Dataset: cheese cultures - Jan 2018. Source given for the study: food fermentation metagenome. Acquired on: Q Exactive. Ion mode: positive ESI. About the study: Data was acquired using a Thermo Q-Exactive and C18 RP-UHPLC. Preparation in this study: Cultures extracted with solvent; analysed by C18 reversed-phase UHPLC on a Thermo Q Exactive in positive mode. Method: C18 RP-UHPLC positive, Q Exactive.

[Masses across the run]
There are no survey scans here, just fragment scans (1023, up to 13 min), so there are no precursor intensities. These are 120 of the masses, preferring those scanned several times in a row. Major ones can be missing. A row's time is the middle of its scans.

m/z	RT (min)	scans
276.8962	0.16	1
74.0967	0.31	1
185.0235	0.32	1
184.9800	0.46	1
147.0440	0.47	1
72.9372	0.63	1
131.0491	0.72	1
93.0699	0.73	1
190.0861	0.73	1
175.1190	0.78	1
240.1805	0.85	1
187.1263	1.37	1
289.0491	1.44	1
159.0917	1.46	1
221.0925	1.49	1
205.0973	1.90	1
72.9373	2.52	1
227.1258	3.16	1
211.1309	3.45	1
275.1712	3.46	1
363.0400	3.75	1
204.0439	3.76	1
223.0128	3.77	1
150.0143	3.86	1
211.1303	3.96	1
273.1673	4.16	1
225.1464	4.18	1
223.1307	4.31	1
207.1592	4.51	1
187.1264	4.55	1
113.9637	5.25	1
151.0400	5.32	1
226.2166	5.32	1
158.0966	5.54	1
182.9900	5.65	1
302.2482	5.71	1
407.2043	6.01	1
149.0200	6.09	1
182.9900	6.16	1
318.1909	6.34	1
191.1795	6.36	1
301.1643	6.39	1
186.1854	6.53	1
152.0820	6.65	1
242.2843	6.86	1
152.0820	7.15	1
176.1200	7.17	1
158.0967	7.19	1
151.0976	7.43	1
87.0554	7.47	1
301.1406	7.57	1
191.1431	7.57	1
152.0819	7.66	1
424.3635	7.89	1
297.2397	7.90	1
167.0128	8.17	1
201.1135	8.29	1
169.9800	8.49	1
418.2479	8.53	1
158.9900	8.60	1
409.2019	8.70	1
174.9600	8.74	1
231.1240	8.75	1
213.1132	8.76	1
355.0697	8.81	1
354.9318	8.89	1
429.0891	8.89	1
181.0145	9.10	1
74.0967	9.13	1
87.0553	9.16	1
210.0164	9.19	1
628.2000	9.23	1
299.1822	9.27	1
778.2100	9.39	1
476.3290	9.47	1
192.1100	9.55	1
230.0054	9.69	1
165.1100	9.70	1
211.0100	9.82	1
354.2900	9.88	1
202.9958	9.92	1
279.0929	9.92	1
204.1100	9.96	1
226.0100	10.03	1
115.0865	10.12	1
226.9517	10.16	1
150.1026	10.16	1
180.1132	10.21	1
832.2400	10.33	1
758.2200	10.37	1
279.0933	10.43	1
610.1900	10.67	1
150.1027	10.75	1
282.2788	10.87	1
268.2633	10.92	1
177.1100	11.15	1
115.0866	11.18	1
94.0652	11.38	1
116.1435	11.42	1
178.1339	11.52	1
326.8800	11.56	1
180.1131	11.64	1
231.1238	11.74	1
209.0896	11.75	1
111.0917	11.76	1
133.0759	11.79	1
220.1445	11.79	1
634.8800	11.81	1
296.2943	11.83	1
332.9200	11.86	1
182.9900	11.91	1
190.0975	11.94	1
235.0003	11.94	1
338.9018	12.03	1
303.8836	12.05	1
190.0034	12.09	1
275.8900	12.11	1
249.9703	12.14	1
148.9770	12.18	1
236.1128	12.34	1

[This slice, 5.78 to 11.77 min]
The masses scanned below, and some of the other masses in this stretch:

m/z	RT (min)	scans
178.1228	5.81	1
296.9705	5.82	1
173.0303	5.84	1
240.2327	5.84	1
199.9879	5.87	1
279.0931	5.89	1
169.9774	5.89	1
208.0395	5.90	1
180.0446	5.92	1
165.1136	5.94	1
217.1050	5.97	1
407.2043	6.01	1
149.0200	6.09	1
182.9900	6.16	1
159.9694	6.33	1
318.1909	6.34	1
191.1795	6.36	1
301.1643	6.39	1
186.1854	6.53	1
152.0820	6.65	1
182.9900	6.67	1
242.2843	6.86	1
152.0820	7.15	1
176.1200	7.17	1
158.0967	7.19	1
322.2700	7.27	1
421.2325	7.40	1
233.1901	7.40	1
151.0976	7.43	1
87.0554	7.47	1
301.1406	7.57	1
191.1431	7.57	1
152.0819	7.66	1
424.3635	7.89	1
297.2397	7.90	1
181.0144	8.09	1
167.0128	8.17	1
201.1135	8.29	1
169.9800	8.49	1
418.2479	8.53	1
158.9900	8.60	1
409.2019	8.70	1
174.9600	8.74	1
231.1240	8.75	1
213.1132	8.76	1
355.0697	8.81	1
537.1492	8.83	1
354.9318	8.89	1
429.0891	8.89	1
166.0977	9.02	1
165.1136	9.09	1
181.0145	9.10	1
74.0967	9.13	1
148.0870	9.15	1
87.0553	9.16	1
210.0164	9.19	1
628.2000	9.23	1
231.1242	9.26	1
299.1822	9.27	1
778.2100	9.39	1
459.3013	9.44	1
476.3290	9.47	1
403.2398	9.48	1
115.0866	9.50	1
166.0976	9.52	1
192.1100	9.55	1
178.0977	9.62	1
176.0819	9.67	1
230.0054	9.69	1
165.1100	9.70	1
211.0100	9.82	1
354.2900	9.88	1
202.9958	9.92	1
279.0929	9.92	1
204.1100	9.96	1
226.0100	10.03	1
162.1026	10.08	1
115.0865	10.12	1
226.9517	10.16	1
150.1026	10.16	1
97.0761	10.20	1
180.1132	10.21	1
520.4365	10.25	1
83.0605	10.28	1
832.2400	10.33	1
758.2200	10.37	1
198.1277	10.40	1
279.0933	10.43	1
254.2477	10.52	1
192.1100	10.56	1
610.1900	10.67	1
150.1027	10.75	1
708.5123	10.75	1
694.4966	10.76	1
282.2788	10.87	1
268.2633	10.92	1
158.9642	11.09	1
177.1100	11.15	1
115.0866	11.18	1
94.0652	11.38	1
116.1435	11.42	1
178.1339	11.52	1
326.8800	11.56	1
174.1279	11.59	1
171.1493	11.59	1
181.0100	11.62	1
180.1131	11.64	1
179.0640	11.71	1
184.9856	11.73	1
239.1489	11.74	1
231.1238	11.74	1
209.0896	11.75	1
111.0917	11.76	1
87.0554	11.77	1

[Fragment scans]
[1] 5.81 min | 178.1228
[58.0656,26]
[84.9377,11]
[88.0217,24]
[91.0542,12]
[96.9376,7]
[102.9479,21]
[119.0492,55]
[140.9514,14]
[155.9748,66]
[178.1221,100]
Best ion formula, uncertain: C11H16NO+. The call may need more than this one scan.

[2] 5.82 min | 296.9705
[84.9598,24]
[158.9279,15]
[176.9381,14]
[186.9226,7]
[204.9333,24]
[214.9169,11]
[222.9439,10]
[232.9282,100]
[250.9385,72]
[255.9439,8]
Reads as inorganic or metal-containing ion.

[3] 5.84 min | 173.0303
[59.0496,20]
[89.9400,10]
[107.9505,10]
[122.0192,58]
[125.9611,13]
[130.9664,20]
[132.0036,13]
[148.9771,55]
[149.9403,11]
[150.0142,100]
Reads as inorganic or metal-containing ion.

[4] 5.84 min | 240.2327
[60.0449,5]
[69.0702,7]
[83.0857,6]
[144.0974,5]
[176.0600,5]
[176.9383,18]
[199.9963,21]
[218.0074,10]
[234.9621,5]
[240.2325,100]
Peaks explained: 83.0857 C6H11+, 69.0702 C5H9+, 60.0449 C2H6NO+. Ion C15H30NO+, likely [M+H]+ of C15H29NO; structure open.

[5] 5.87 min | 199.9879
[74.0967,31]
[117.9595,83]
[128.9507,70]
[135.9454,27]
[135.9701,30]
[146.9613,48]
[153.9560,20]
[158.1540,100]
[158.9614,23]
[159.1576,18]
Reads as inorganic or metal-containing ion.

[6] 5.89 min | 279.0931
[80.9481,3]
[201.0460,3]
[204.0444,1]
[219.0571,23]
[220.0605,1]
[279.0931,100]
Best ion formula, uncertain: C18H16OP+.

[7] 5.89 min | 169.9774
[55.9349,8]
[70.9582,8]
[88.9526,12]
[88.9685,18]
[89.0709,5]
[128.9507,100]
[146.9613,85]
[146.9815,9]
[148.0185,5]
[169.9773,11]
Reads as inorganic or metal-containing ion.

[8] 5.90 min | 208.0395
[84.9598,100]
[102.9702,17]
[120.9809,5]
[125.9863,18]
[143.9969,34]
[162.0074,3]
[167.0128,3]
Reads as calcium adduct ion (CaC7H10N3O2+).

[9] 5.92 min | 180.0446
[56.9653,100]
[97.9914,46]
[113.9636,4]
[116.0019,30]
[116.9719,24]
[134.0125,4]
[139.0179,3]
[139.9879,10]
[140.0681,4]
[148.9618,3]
Reads as calcium adduct ion (CaC6H10N3O+).

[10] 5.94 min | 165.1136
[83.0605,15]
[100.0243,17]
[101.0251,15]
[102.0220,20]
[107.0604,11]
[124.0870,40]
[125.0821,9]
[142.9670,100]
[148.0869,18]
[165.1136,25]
Fragments: 148.0869 C8H10N3+, 124.0870 C6H10N3+, 83.0605 C4H7N2+. Composition C8H13N4+; not identified further. Much of the strong signal is not assigned to this ion.

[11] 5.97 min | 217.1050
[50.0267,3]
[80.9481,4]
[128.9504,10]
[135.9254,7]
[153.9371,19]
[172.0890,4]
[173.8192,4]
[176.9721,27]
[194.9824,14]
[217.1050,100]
Reads as inorganic or metal-containing ion.

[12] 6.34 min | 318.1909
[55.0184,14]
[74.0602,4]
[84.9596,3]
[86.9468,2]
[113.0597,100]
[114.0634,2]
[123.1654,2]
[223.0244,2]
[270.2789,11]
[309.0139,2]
Assigned ions: 113.0597 C6H9O2+, 55.0184 C3H3O+. Ion C15H28NO6+, likely [M+NH4]+ of C15H24O6; structure open.
Ranked candidates for C15H24O6 [M+NH4]+: 0.40 2-[2-(2-prop-2-enoyloxypropoxy)propoxy]propyl prop-2-enoate, C=CC(=O)OCC(C)OCC(C)OCC(C)OC(=O)C=C; 0.13 C=CC(=O)OCC(C)OCC(C)OC(C)COC(=O)C=C; 0.08 C=CC(=O)OC(C)COCC(C)OCC(C)OC(=O)C=C; 0.03 C=CC(=O)OCC(C)OC(C)COCC(C)OC(=O)C=C; 0.03 3-[3-(3-prop-2-enoyloxypropoxy)propoxy]propyl prop-2-enoate, C=CC(=O)OCCCOCCCOCCCOC(=O)C=C; 0.33 other

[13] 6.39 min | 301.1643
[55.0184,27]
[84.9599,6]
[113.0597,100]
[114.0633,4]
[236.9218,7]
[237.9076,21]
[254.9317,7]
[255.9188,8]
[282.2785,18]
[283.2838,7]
Appears at about the same time as scan 12, and together they fit one molecule, C15H24O6, as [M+NH4]+ there and [M+H]+ here. So this ion is probably C15H25O6+.

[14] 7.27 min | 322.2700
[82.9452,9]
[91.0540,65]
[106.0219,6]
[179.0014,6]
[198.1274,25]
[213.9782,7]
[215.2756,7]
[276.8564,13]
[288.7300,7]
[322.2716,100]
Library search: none. Formula: undetermined.

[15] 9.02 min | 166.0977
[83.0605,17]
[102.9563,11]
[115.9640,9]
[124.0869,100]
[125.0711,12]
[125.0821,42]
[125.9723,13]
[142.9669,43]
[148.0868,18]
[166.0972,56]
Fragment formulas: 148.0868 C8H10N3+, 124.0869 C6H10N3+. Ion C8H12N3O+, likely [M+H]+ of C8H11N3O; structure open.

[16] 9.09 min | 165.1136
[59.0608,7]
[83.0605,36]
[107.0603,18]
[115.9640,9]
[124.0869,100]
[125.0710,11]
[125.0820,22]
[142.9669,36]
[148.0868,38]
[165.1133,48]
Composition C8H13N4+; not identified further.

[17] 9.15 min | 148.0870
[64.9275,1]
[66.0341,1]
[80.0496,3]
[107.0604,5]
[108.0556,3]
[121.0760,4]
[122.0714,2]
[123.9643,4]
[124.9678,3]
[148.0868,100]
Composition C8H10N3+; not identified further.

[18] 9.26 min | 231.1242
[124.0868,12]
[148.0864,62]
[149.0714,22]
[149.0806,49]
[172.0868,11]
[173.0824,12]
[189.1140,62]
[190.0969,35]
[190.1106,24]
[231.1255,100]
Composition C12H15N4O+; not identified further.

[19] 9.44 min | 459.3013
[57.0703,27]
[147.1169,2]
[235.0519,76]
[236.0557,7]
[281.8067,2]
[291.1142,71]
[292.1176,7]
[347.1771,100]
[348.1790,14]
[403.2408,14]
Fragments: 347.1771 C20H28O3P+, 235.0519 C12H12O3P+. Ion C28H44O3P+, likely [M+H]+ of C28H43O3P; structure open.
Ranked candidates for C28H43O3P [M+H]+: 0.49 bis(2,4-ditert-butylphenyl) hydrogen phosphite, CC(C)(C)c1ccc(OP(O)Oc2ccc(C(C)(C)C)cc2C(C)(C)C)c(C(C)(C)C)c1; 0.03 bis(3,5-ditert-butylphenyl) hydrogen phosphite, CC(C)(C)c1cc(OP(O)Oc2cc(C(C)(C)C)cc(C(C)(C)C)c2)cc(C(C)(C)C)c1; 0.03 bis(3,4-ditert-butylphenyl) hydrogen phosphite, CC(C)(C)c1ccc(OP(O)Oc2ccc(C(C)(C)C)c(C(C)(C)C)c2)cc1C(C)(C)C; 0.45 other

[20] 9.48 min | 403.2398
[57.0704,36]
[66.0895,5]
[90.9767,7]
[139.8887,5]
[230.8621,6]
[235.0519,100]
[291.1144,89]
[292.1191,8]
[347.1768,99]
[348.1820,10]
Fragment formulas: 347.1768 C20H28O3P+, 291.1144 C16H20O3P+, 235.0519 C12H12O3P+, 57.0704 C4H9+. Ion C24H36O3P+, likely [M+H]+ of C24H35O3P; structure open. Likely class: Benzene and substituted derivatives.
Ranked candidates for C24H35O3P [M+H]+: 0.12 CC(C)(C)c1ccc(OP(O)Oc2ccc(C(C)(C)C)cc2C(C)(C)C)cc1; 0.09 CC(C)(C)c1ccc(OP(O)Oc2ccccc2C(C)(C)C)c(C(C)(C)C)c1; 0.04 CCCCOP(Oc1ccc(C(C)(C)C)cc1)Oc1ccc(C(C)(C)C)cc1 (in silico); 0.75 other

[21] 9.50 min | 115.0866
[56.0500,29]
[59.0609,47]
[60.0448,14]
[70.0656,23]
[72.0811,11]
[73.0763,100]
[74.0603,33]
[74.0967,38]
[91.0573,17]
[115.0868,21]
Composition C5H11N2O+; not identified further.

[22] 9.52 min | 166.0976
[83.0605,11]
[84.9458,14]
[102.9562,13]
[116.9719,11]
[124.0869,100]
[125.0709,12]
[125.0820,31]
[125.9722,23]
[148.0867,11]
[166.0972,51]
Ion C8H12N3O+, likely [M+H]+ of C8H11N3O; structure open.
Ranked candidates for C8H11N3O [M+H]+: 0.08 N-(4,6-dimethylpyrimidin-2-yl)acetamide, CC(=O)Nc1nc(C)cc(C)n1; 0.04 N-(2,6-dimethylpyrimidin-4-yl)acetamide, CC(=O)Nc1cc(C)nc(C)n1 (in silico); 0.04 1-(4,6-dimethyl-1,3,5-triazin-2-yl)propan-2-one, CC(=O)Cc1nc(C)nc(C)n1; 0.84 other

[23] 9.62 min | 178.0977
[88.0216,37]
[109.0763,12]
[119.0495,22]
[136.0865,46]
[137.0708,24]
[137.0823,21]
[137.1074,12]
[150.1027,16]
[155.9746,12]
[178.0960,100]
Composition C9H12N3O+; not identified further.

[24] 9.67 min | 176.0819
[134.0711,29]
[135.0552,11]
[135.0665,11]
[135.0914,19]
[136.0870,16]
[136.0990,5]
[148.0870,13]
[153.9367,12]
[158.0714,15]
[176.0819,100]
Composition C9H10N3O+; not identified further.

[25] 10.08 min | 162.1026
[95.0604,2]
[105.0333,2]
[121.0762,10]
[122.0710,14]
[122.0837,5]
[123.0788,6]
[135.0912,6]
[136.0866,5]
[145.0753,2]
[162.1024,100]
Composition C9H12N3+; not identified further.

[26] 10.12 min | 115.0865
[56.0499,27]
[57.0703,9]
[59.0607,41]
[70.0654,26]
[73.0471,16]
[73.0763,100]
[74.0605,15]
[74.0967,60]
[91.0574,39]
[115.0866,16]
Ion C5H11N2O+, likely [M+H]+ of C5H10N2O; structure open.
Ranked candidates for C5H10N2O [M+H]+: 0.07 N-ethanimidoyl-N-methylacetamide, CC(=N)N(C)C(C)=O; 0.05 N-(1-aminopropylidene)acetamide, CCC(N)=NC(C)=O; 0.88 other

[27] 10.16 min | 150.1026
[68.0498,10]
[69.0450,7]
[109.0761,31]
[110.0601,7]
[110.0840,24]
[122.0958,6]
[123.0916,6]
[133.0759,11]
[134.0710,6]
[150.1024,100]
Fragment formulas: 133.0759 C8H9N2+, 109.0761 C6H9N2+, 69.0450 C3H5N2+, 68.0498 C4H6N+. Composition C8H12N3+; not identified further.

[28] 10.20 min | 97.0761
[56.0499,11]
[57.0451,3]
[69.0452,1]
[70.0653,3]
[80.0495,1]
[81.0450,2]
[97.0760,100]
Composition C5H9N2+; not identified further.

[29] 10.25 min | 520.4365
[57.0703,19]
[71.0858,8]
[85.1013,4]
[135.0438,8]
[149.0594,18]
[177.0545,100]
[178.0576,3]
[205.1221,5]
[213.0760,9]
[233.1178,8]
Ion C32H58NO4+, likely [M+NH4]+ of C32H54O4; structure open.

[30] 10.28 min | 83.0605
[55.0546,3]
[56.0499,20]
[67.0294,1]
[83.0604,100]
Assigned product ions: 67.0294 C3H3N2+, 56.0499 C3H6N+. Ion C4H7N2+, likely [M+H]+ of C4H6N2; structure open.
Ranked candidates for C4H6N2 [M+H]+: 0.35 1-Methylimidazole, Cn1ccnc1; 0.14 4-methylimidazole, Cc1cnc[nH]1; 0.06 Fomepizole, Cc1cn[nH]c1; 0.06 2-Methylimidazole, Cc1ncc[nH]1; 0.39 other

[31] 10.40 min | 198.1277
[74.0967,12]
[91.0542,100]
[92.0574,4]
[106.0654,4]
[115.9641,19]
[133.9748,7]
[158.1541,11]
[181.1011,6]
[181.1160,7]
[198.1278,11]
Composition C14H16N+; not identified further.

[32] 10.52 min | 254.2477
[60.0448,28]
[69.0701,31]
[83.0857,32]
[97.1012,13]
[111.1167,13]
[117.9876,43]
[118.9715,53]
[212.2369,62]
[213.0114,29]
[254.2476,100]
Composition C16H32NO+; not identified further.
Ranked candidates: 0.24 N-(3-hydroxytetradecan-2-yl)acetamide, CCCCCCCCCCCC(O)C(C)NC(C)=O as [M+H-H2O]+; 0.15 N-[(Z)-tetradec-9-enyl]acetamide, CCCCC=CCCCCCCCCNC(C)=O as [M+H]+; 0.61 other

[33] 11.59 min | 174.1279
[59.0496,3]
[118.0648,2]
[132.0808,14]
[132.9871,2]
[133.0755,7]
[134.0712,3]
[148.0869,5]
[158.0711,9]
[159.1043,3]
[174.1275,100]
Tentatively 2,2,4-Trimethyl-1,2-dihydroquinoline, CC1=CC(C)(C)Nc2ccccc21 (C12H15N, [M+H]+).

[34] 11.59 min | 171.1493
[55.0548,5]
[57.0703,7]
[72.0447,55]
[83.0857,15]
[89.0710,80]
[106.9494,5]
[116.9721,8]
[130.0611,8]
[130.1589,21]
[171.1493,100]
Fragments: 89.0710 C3H9N2O+, 72.0447 C3H6NO+. Tentatively 3-Cyclohexyl-1,1-dimethylurea, CN(C)C(=O)NC1CCCCC1 (C9H18N2O, [M+H]+).
Ranked candidates for C9H18N2O [M+H]+: 0.54 3-Cyclohexyl-1,1-dimethylurea, CN(C)C(=O)NC1CCCCC1; 0.46 other

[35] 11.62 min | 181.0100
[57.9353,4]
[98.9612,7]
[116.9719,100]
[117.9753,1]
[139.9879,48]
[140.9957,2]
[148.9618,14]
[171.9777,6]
Reads as inorganic or metal-containing ion.

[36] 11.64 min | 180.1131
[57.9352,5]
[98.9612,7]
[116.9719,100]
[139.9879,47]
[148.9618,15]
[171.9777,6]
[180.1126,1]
Reads as inorganic or metal-containing ion.

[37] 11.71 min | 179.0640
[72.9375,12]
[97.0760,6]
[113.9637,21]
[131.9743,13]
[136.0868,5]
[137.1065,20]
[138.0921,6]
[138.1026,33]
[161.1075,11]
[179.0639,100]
Reads as inorganic or metal-containing ion. This scan alone may not settle the call.

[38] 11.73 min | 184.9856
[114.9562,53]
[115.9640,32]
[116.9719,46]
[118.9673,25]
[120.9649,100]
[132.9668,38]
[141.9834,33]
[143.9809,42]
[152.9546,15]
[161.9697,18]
Reads as inorganic or metal-containing ion.

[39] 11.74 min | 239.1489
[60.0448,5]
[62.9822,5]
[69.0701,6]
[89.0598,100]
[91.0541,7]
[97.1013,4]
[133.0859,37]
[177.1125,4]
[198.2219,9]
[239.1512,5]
[M+H]+ of C10H22O6; probably pentaethylene glycol, OCCOCCOCCOCCOCCO or a near isomer.
Ranked candidates for C10H22O6 [M+H]+: 0.43 pentaethylene glycol, OCCOCCOCCOCCOCCO; 0.57 other

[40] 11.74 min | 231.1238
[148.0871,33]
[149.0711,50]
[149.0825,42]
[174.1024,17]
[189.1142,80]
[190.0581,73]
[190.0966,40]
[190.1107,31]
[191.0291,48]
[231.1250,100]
Best ion formula, uncertain: C12H15N4O+. This scan alone may not settle the call.

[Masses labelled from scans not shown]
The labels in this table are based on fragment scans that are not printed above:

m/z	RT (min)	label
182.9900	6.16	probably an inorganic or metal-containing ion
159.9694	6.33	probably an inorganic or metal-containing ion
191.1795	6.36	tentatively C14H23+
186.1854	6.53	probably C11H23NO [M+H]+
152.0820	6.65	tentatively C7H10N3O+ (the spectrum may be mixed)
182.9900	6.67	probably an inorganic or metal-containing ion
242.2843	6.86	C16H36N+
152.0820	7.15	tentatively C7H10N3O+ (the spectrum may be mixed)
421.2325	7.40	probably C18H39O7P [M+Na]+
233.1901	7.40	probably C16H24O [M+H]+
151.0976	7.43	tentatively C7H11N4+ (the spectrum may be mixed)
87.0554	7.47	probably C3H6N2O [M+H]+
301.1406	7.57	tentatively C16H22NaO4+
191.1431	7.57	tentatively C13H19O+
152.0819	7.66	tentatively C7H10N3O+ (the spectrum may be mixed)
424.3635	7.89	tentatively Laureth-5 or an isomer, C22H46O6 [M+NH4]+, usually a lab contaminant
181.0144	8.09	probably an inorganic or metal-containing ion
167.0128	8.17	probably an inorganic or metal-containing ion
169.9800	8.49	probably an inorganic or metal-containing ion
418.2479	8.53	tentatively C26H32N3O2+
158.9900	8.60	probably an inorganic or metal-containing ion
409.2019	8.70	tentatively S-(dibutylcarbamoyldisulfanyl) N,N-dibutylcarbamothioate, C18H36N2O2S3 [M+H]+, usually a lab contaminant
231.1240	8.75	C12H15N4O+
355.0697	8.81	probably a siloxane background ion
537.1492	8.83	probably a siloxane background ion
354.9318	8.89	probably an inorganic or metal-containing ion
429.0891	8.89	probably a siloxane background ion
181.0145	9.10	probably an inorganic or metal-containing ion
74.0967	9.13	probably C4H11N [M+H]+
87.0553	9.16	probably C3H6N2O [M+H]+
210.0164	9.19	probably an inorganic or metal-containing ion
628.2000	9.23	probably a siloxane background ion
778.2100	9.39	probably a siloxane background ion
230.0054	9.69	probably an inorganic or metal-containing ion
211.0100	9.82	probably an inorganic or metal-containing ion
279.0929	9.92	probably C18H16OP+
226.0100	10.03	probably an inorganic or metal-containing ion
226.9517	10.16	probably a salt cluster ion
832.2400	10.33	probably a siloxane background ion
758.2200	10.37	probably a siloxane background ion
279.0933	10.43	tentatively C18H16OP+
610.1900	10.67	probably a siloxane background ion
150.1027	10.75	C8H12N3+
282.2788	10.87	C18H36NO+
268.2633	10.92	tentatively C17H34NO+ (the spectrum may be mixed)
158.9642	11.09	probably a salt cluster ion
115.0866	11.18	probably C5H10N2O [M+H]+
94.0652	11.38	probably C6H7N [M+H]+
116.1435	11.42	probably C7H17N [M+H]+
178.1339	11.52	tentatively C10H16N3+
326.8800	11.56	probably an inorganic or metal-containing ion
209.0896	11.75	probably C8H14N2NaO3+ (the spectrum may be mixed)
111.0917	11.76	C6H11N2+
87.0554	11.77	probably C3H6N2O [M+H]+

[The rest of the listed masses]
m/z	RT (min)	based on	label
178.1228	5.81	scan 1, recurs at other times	tentatively C11H16NO+ (perhaps background, or a peak's tail)
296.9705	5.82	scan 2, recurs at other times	probably an inorganic or metal-containing ion (perhaps background, or a peak's tail)
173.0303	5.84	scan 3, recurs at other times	probably an inorganic or metal-containing ion (perhaps background, or a peak's tail)
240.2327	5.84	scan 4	probably C15H29NO [M+H]+
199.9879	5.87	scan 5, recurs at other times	probably an inorganic or metal-containing ion (perhaps background, or a peak's tail)
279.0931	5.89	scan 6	tentatively C18H16OP+
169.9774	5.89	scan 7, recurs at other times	probably an inorganic or metal-containing ion (perhaps background, or a peak's tail)
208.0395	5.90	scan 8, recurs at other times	probably a calcium adduct ion (perhaps background, or a peak's tail)
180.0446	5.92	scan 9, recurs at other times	probably a calcium adduct ion (perhaps background, or a peak's tail)
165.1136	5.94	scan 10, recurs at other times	probably C8H13N4+ (the spectrum may be mixed) (perhaps background, or a peak's tail)
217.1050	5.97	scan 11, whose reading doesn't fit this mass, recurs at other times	unlabelled (perhaps background, or a peak's tail)
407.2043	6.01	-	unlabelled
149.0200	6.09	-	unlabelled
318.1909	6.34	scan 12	probably C15H24O6 [M+NH4]+
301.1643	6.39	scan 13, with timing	probably [M+H]+ of the molecule that gives 318.1909 (C15H24O6)
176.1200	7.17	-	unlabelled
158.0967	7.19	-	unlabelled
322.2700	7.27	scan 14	unlabelled
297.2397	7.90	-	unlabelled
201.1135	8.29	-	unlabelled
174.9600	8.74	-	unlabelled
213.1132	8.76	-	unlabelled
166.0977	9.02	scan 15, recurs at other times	probably C8H11N3O [M+H]+ (perhaps background, or a peak's tail)
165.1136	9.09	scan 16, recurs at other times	C8H13N4+ (perhaps background, or a peak's tail)
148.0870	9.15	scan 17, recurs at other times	C8H10N3+ (perhaps background, or a peak's tail)
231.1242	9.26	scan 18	C12H15N4O+
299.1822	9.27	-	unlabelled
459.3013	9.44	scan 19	probably C28H43O3P [M+H]+
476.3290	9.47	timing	probably [M+NH4]+ of the molecule that gives 459.3013 (C28H43O3P)
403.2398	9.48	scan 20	probably C24H35O3P [M+H]+
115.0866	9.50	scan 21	C5H11N2O+
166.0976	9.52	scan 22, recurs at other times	probably C8H11N3O [M+H]+ (perhaps background, or a peak's tail)
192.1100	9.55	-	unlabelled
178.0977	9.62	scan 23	C9H12N3O+
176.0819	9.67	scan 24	C9H10N3O+
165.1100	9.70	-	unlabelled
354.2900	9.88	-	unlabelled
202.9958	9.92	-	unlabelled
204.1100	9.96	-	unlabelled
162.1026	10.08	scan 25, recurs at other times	C9H12N3+ (perhaps background, or a peak's tail)
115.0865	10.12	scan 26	probably C5H10N2O [M+H]+
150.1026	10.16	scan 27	C8H12N3+
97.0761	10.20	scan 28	C5H9N2+
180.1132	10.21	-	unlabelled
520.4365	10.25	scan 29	probably C32H54O4 [M+NH4]+
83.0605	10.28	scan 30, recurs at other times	probably C4H6N2 [M+H]+ (perhaps background, or a peak's tail)
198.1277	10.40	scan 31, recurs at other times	C14H16N+ (perhaps background, or a peak's tail)
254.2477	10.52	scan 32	C16H32NO+
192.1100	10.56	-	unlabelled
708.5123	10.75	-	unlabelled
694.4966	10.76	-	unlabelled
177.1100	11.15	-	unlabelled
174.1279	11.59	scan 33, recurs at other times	tentatively 2,2,4-Trimethyl-1,2-dihydroquinoline, C12H15N [M+H]+, usually a lab contaminant (perhaps background, or a peak's tail)
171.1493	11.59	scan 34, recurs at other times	tentatively 3-Cyclohexyl-1,1-dimethylurea, C9H18N2O [M+H]+ (perhaps background, or a peak's tail)
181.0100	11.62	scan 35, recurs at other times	probably an inorganic or metal-containing ion (perhaps background, or a peak's tail)
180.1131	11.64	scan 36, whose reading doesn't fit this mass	unlabelled
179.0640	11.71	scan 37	probably an inorganic or metal-containing ion
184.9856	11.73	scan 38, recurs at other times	probably an inorganic or metal-containing ion (perhaps background, or a peak's tail)
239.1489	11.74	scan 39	likely pentaethylene glycol or an isomer, C10H22O6 [M+H]+, usually a lab contaminant
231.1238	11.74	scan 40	tentatively C12H15N4O+

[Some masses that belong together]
- At 6.34 min, 2 masses probably come from one molecule, C15H24O6: 318.1909 [M+NH4]+ and 301.1643 [M+H]+.
- At 9.44 min, 2 masses probably come from one molecule, C28H43O3P: 459.3013 [M+H]+ and 476.3290 [M+NH4]+.